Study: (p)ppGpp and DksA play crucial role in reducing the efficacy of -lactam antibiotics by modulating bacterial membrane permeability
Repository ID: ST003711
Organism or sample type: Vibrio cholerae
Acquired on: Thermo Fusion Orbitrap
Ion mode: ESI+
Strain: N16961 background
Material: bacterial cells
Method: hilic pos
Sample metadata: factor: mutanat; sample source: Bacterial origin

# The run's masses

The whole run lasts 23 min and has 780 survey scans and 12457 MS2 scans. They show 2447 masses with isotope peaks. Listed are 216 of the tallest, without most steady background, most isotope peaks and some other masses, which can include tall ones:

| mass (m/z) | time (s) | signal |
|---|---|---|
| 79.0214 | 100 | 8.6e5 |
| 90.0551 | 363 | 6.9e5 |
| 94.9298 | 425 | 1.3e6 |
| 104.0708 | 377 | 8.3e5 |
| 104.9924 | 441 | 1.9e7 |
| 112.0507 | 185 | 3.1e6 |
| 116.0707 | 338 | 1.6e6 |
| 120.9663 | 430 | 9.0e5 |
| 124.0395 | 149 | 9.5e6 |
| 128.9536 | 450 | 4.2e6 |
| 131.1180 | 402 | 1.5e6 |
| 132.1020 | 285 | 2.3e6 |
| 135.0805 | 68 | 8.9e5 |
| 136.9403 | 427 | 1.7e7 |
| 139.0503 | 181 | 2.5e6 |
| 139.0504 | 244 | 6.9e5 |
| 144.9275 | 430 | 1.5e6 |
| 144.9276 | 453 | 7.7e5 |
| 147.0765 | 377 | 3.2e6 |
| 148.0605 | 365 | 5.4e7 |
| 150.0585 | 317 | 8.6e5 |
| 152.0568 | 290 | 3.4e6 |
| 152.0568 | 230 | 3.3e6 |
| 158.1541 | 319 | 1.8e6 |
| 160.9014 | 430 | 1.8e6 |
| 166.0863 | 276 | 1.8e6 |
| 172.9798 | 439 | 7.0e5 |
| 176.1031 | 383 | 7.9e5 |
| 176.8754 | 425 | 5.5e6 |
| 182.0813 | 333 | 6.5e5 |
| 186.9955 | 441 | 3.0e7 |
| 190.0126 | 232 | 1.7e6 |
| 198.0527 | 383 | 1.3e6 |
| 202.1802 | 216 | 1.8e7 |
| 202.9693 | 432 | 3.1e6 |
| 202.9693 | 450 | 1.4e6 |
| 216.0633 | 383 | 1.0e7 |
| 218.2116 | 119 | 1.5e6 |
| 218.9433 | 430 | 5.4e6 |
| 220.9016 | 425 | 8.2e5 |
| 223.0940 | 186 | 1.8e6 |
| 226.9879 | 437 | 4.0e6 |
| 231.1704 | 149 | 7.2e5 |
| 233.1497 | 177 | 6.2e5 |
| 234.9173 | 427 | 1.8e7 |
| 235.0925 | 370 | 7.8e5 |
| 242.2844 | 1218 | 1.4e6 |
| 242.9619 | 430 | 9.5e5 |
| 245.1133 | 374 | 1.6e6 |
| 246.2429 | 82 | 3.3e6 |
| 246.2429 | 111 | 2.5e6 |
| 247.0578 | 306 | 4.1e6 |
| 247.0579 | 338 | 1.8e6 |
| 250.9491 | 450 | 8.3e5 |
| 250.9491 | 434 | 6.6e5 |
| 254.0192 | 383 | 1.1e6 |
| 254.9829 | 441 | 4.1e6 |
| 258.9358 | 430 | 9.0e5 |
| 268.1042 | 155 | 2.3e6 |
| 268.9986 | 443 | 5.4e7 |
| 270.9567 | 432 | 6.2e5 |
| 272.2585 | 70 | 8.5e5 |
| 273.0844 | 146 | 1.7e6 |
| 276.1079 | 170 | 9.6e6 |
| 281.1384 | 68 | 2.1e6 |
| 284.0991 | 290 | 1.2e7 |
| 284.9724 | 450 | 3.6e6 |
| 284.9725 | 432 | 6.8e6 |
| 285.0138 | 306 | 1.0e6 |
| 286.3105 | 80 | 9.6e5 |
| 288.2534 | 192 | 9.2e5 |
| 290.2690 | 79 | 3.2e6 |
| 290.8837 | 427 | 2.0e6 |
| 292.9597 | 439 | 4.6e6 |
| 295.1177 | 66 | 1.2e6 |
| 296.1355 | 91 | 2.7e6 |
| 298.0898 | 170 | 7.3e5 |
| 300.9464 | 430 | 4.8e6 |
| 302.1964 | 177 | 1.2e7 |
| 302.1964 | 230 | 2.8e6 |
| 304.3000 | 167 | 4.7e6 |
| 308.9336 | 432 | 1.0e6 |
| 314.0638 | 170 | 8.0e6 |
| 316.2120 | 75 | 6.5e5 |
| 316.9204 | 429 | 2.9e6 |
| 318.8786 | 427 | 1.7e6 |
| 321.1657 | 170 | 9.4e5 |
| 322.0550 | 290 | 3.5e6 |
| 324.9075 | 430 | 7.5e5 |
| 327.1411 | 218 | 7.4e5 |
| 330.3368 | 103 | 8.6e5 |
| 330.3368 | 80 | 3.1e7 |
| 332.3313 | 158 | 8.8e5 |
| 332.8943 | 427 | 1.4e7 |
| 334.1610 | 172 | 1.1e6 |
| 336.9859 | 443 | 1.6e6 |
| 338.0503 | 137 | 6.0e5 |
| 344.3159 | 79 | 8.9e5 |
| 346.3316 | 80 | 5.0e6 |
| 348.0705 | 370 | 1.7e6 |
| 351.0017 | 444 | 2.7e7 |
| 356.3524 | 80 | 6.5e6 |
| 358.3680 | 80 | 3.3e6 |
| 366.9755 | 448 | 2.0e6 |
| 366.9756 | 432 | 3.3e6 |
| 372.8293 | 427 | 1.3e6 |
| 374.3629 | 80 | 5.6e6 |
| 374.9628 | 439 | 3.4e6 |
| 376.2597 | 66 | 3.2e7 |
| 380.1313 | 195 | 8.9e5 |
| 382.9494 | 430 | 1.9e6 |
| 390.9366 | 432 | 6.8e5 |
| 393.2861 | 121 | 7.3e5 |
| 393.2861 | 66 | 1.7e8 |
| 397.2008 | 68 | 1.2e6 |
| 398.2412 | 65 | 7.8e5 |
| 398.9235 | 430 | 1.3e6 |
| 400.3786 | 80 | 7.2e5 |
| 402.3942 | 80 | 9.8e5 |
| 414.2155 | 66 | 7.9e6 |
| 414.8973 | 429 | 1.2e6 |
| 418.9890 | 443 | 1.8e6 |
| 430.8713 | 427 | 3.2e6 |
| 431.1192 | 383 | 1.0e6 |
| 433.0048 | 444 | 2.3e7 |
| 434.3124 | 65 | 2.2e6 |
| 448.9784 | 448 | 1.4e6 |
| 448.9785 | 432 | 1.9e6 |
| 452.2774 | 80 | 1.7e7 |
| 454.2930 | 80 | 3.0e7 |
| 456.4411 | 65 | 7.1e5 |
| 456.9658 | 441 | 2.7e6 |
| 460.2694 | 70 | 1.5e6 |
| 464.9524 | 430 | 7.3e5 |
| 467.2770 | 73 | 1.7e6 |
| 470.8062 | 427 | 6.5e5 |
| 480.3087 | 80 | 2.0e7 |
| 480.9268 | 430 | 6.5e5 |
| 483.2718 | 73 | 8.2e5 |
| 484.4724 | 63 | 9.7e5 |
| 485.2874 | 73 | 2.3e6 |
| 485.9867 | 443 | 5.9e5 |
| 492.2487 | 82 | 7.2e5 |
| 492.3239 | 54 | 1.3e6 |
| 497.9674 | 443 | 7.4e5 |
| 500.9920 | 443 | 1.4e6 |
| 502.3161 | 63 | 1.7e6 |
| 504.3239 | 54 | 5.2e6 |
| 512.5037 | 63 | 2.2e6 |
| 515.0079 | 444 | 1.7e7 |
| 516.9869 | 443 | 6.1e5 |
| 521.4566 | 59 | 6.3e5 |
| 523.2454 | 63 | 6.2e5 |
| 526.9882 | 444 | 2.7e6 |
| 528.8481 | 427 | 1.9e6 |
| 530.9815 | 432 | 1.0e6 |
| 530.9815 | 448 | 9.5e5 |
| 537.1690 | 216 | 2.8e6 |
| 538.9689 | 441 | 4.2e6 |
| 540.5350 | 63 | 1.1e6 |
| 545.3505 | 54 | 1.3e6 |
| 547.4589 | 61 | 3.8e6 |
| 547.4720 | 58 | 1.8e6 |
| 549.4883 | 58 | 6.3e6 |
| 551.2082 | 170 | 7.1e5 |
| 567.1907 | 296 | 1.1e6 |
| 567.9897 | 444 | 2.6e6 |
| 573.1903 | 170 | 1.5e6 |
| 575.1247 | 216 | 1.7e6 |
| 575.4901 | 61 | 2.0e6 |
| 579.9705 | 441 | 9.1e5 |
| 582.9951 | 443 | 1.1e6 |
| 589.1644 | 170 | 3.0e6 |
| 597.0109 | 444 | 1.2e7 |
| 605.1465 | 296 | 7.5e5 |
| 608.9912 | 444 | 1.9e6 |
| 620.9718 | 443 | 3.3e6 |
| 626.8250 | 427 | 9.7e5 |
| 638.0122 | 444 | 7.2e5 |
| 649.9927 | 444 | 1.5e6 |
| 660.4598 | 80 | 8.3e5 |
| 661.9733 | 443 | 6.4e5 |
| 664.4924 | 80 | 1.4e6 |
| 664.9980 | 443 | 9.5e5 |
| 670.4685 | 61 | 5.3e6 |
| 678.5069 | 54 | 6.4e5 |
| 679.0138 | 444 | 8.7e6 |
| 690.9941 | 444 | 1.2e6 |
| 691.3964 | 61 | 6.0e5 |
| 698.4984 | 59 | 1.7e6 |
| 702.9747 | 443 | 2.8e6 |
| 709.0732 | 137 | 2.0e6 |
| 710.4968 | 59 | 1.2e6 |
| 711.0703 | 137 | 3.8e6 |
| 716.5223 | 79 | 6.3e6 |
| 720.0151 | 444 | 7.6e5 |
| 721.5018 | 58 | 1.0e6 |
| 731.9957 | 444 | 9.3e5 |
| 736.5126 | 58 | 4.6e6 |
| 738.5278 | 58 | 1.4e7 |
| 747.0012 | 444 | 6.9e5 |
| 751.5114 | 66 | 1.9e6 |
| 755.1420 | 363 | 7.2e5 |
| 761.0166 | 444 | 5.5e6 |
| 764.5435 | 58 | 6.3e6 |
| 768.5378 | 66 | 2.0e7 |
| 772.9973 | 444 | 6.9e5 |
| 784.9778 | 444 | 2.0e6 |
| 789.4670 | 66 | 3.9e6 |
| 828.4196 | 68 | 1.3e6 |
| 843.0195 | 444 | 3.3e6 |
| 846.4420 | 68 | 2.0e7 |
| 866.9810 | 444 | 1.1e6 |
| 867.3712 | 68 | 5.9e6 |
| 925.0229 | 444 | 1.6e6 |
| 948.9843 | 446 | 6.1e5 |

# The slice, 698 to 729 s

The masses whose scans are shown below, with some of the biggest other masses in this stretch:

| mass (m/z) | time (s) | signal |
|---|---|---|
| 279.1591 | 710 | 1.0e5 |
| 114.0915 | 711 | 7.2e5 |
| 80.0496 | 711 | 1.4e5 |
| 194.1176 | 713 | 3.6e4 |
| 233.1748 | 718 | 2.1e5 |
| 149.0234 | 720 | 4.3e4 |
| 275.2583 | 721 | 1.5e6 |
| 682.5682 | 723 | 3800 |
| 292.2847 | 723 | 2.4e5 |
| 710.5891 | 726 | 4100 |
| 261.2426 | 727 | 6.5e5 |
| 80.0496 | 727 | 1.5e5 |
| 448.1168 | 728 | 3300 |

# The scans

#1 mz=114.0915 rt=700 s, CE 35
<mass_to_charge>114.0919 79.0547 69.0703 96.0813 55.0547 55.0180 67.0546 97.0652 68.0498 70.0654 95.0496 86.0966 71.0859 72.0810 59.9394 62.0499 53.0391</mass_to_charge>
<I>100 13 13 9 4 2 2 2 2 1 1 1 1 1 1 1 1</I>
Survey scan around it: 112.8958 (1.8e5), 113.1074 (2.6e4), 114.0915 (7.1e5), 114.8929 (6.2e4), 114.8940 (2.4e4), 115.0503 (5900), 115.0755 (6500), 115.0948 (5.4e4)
Ion formula C6H12NO+; adduct and structure open.

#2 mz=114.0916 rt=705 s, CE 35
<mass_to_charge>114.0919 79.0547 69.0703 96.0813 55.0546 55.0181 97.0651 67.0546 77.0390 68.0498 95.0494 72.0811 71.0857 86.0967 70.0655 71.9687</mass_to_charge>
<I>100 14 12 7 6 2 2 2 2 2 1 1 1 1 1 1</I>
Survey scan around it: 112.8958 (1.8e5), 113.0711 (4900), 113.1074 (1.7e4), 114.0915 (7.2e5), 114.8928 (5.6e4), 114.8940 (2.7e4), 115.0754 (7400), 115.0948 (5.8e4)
Ion formula C6H12NO+; adduct and structure open.

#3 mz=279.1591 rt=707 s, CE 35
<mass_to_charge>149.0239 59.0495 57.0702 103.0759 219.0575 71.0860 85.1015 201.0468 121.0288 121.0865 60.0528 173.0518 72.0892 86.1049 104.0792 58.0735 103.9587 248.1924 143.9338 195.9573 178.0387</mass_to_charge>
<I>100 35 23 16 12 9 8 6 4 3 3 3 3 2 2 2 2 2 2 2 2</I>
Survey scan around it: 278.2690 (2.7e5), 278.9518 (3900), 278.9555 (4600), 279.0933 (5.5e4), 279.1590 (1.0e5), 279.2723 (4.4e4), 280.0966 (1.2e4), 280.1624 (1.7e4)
Ion formula C16H23O4+; adduct and structure open. Class: Benzene and substituted derivatives.
Chance of each structure for C16H22O4 [M+H]+: Octyl hydrogen phthalate, CCCCCCCCOC(=O)c1ccccc1C(=O)O (15%); Diisobutyl phthalate, CC(C)COC(=O)c1ccccc1C(=O)OCC(C)C (7%); Dibutyl phthalate, CCCCOC(=O)c1ccccc1C(=O)OCCCC (5%); other (73%)

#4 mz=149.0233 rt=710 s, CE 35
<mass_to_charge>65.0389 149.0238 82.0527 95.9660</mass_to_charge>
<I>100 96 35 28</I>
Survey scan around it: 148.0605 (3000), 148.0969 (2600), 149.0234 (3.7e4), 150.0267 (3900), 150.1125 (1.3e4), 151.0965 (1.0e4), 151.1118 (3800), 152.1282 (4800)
Ion formula C8H5O3+; adduct and structure open.

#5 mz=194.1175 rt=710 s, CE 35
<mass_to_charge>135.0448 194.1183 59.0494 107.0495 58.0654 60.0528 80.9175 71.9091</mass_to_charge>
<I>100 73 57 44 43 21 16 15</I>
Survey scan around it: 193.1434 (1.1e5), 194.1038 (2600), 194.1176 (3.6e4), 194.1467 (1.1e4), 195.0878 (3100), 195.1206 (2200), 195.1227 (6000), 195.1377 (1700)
Ion formula C11H16NO2+; adduct and structure open.
Chance of each structure for C11H16NO2 [M]+: (4-carboxyphenyl)methyl-trimethylazanium, C[N+](C)(C)Cc1ccc(C(=O)O)cc1 (33%); other (67%)

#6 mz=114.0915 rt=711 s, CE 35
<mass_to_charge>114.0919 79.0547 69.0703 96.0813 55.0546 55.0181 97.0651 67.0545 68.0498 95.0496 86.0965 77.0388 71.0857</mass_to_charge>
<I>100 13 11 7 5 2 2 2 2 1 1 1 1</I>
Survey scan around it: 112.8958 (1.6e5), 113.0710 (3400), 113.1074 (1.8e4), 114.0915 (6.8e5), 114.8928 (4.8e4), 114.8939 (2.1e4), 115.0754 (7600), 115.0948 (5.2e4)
Ion formula C6H12NO+; adduct and structure open.

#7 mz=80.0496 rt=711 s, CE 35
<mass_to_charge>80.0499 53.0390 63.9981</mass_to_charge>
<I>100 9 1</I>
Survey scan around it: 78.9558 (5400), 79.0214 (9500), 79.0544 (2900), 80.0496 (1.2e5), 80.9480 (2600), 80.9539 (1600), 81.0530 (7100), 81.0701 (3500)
Ion formula C5H6N+; adduct and structure open.

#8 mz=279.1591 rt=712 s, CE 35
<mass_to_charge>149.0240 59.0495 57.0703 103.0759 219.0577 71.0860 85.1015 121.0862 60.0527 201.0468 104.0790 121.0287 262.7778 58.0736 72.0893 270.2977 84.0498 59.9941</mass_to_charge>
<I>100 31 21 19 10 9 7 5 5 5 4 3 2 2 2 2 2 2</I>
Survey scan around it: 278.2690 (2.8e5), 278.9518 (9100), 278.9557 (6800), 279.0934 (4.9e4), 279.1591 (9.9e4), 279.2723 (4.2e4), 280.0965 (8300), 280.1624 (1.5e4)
Ion formula C16H23O4+; adduct and structure open. Class: Benzene and substituted derivatives.
Chance of each structure for C16H22O4 [M+H]+: Octyl hydrogen phthalate, CCCCCCCCOC(=O)c1ccccc1C(=O)O (16%); Diisobutyl phthalate, CC(C)COC(=O)c1ccccc1C(=O)OCC(C)C (6%); Dibutyl phthalate, CCCCOC(=O)c1ccccc1C(=O)OCCCC (6%); other (72%)

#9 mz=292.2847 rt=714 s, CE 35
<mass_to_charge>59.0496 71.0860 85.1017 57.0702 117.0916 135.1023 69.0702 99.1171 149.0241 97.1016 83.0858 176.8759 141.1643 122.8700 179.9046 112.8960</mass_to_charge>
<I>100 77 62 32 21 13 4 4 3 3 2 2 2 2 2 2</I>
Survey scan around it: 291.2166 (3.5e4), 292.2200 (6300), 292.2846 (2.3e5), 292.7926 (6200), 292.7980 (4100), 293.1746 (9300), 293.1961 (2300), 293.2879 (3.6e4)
Ion C16H38NO3+, likely [M+NH4]+ of C16H34O3; structure open.

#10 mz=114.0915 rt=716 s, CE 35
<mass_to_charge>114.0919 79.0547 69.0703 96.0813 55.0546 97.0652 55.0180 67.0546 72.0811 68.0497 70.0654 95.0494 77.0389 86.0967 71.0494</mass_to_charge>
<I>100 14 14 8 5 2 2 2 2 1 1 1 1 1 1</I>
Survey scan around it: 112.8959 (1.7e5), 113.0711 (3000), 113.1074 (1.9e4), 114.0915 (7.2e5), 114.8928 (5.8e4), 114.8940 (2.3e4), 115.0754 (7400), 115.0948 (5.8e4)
Ion formula C6H12NO+; adduct and structure open.

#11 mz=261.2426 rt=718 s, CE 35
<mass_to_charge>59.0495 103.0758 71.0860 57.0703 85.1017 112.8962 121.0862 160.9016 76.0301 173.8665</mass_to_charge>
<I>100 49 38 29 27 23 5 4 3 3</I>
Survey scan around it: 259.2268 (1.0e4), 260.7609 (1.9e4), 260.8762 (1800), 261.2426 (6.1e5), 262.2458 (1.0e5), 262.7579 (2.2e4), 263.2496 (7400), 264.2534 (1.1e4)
Ion C15H33O3+, likely [M+H]+ of C15H32O3; structure open. Class: Organooxygen compounds.
Chance of each structure for C15H32O3 [M+H]+: 1-[2-(2-methoxyethoxy)ethoxy]decane, CCCCCCCCCCOCCOCCOC (45%); other (55%)

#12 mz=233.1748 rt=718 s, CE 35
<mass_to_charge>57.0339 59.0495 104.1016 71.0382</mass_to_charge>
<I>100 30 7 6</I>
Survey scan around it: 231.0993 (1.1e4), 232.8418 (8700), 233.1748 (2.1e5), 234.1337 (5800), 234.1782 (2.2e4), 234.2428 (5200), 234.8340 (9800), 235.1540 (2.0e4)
Ion formula C12H25O4+; adduct and structure open.

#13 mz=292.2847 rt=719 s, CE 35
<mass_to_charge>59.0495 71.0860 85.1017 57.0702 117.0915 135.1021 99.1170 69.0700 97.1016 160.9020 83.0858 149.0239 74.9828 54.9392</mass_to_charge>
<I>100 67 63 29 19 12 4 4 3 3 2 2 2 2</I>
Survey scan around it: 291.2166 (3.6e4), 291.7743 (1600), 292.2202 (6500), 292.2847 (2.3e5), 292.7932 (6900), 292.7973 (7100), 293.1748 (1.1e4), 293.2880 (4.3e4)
Ion C16H38NO3+, likely [M+NH4]+ of C16H34O3; structure open.

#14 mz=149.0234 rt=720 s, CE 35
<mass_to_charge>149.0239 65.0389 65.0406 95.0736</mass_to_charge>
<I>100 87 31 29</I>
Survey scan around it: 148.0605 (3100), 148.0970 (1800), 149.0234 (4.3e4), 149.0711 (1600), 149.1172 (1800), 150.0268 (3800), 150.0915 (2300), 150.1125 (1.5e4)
Ion formula C8H5O3+; adduct and structure open.

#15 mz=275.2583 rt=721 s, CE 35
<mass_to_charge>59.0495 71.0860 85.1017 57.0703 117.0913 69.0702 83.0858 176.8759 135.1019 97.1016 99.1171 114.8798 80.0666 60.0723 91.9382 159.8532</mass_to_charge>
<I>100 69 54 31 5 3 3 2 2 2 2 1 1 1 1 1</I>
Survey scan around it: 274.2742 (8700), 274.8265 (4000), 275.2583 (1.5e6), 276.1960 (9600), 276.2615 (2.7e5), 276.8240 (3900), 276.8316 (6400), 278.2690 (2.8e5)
Ion C16H35O3+, likely [M+H]+ of C16H34O3; structure open.
Chance of each structure for C16H34O3 [M+H]+: 1-(1-decoxypropan-2-yloxy)propan-2-ol, CCCCCCCCCCOCC(C)OCC(C)O (11%); CC(C)CCCC(C)CCOCC(C)OCC(C)O (in silico) (8%); other (81%)

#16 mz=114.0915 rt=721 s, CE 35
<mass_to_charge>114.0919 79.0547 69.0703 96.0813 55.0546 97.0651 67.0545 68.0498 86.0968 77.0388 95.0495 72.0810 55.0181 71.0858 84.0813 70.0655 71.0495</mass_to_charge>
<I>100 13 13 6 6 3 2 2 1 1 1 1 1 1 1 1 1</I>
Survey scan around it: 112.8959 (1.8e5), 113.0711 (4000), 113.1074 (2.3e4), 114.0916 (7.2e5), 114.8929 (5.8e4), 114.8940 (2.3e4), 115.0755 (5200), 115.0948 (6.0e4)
Ion formula C6H12NO+; adduct and structure open.

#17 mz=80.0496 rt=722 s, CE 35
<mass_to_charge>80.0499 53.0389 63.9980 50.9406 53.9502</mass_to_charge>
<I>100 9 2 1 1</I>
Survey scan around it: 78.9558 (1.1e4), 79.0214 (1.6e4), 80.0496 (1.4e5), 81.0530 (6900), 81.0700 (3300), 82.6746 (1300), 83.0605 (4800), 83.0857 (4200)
Ion formula C5H6N+; adduct and structure open.

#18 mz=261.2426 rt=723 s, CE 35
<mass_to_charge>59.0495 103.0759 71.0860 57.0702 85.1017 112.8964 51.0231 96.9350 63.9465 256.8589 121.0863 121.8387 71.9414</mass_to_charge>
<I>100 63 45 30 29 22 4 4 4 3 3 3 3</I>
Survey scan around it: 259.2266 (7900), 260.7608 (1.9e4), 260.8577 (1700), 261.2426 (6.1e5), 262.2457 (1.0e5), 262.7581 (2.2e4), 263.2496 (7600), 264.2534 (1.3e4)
Ion C15H33O3+, likely [M+H]+ of C15H32O3; structure open. Class: Organooxygen compounds.
Chance of each structure for C15H32O3 [M+H]+: 1-[2-(2-methoxyethoxy)ethoxy]decane, CCCCCCCCCCOCCOCCOC (45%); other (55%)

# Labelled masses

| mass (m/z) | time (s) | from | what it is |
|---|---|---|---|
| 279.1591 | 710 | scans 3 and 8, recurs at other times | C16H23O4+ (perhaps background, or a peak's tail) |
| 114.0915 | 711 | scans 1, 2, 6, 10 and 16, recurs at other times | C6H12NO+ (perhaps background, or a peak's tail) |
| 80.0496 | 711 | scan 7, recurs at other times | C5H6N+ (perhaps background, or a peak's tail) |
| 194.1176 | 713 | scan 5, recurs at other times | C11H16NO2+ (perhaps background, or a peak's tail) |
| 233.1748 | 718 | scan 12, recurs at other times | C12H25O4+ (perhaps background, or a peak's tail) |
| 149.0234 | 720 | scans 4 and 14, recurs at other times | C8H5O3+ (perhaps background, or a peak's tail) |
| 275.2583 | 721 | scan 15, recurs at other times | probably C16H34O3 [M+H]+ (perhaps background, or a peak's tail) |
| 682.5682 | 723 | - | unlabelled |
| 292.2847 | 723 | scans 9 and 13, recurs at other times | probably C16H34O3 [M+NH4]+ (perhaps background, or a peak's tail) |
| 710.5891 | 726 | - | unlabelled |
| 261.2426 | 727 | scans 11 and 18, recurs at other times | probably C15H32O3 [M+H]+ (perhaps background, or a peak's tail) |
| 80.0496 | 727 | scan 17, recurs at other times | C5H6N+ (perhaps background, or a peak's tail) |
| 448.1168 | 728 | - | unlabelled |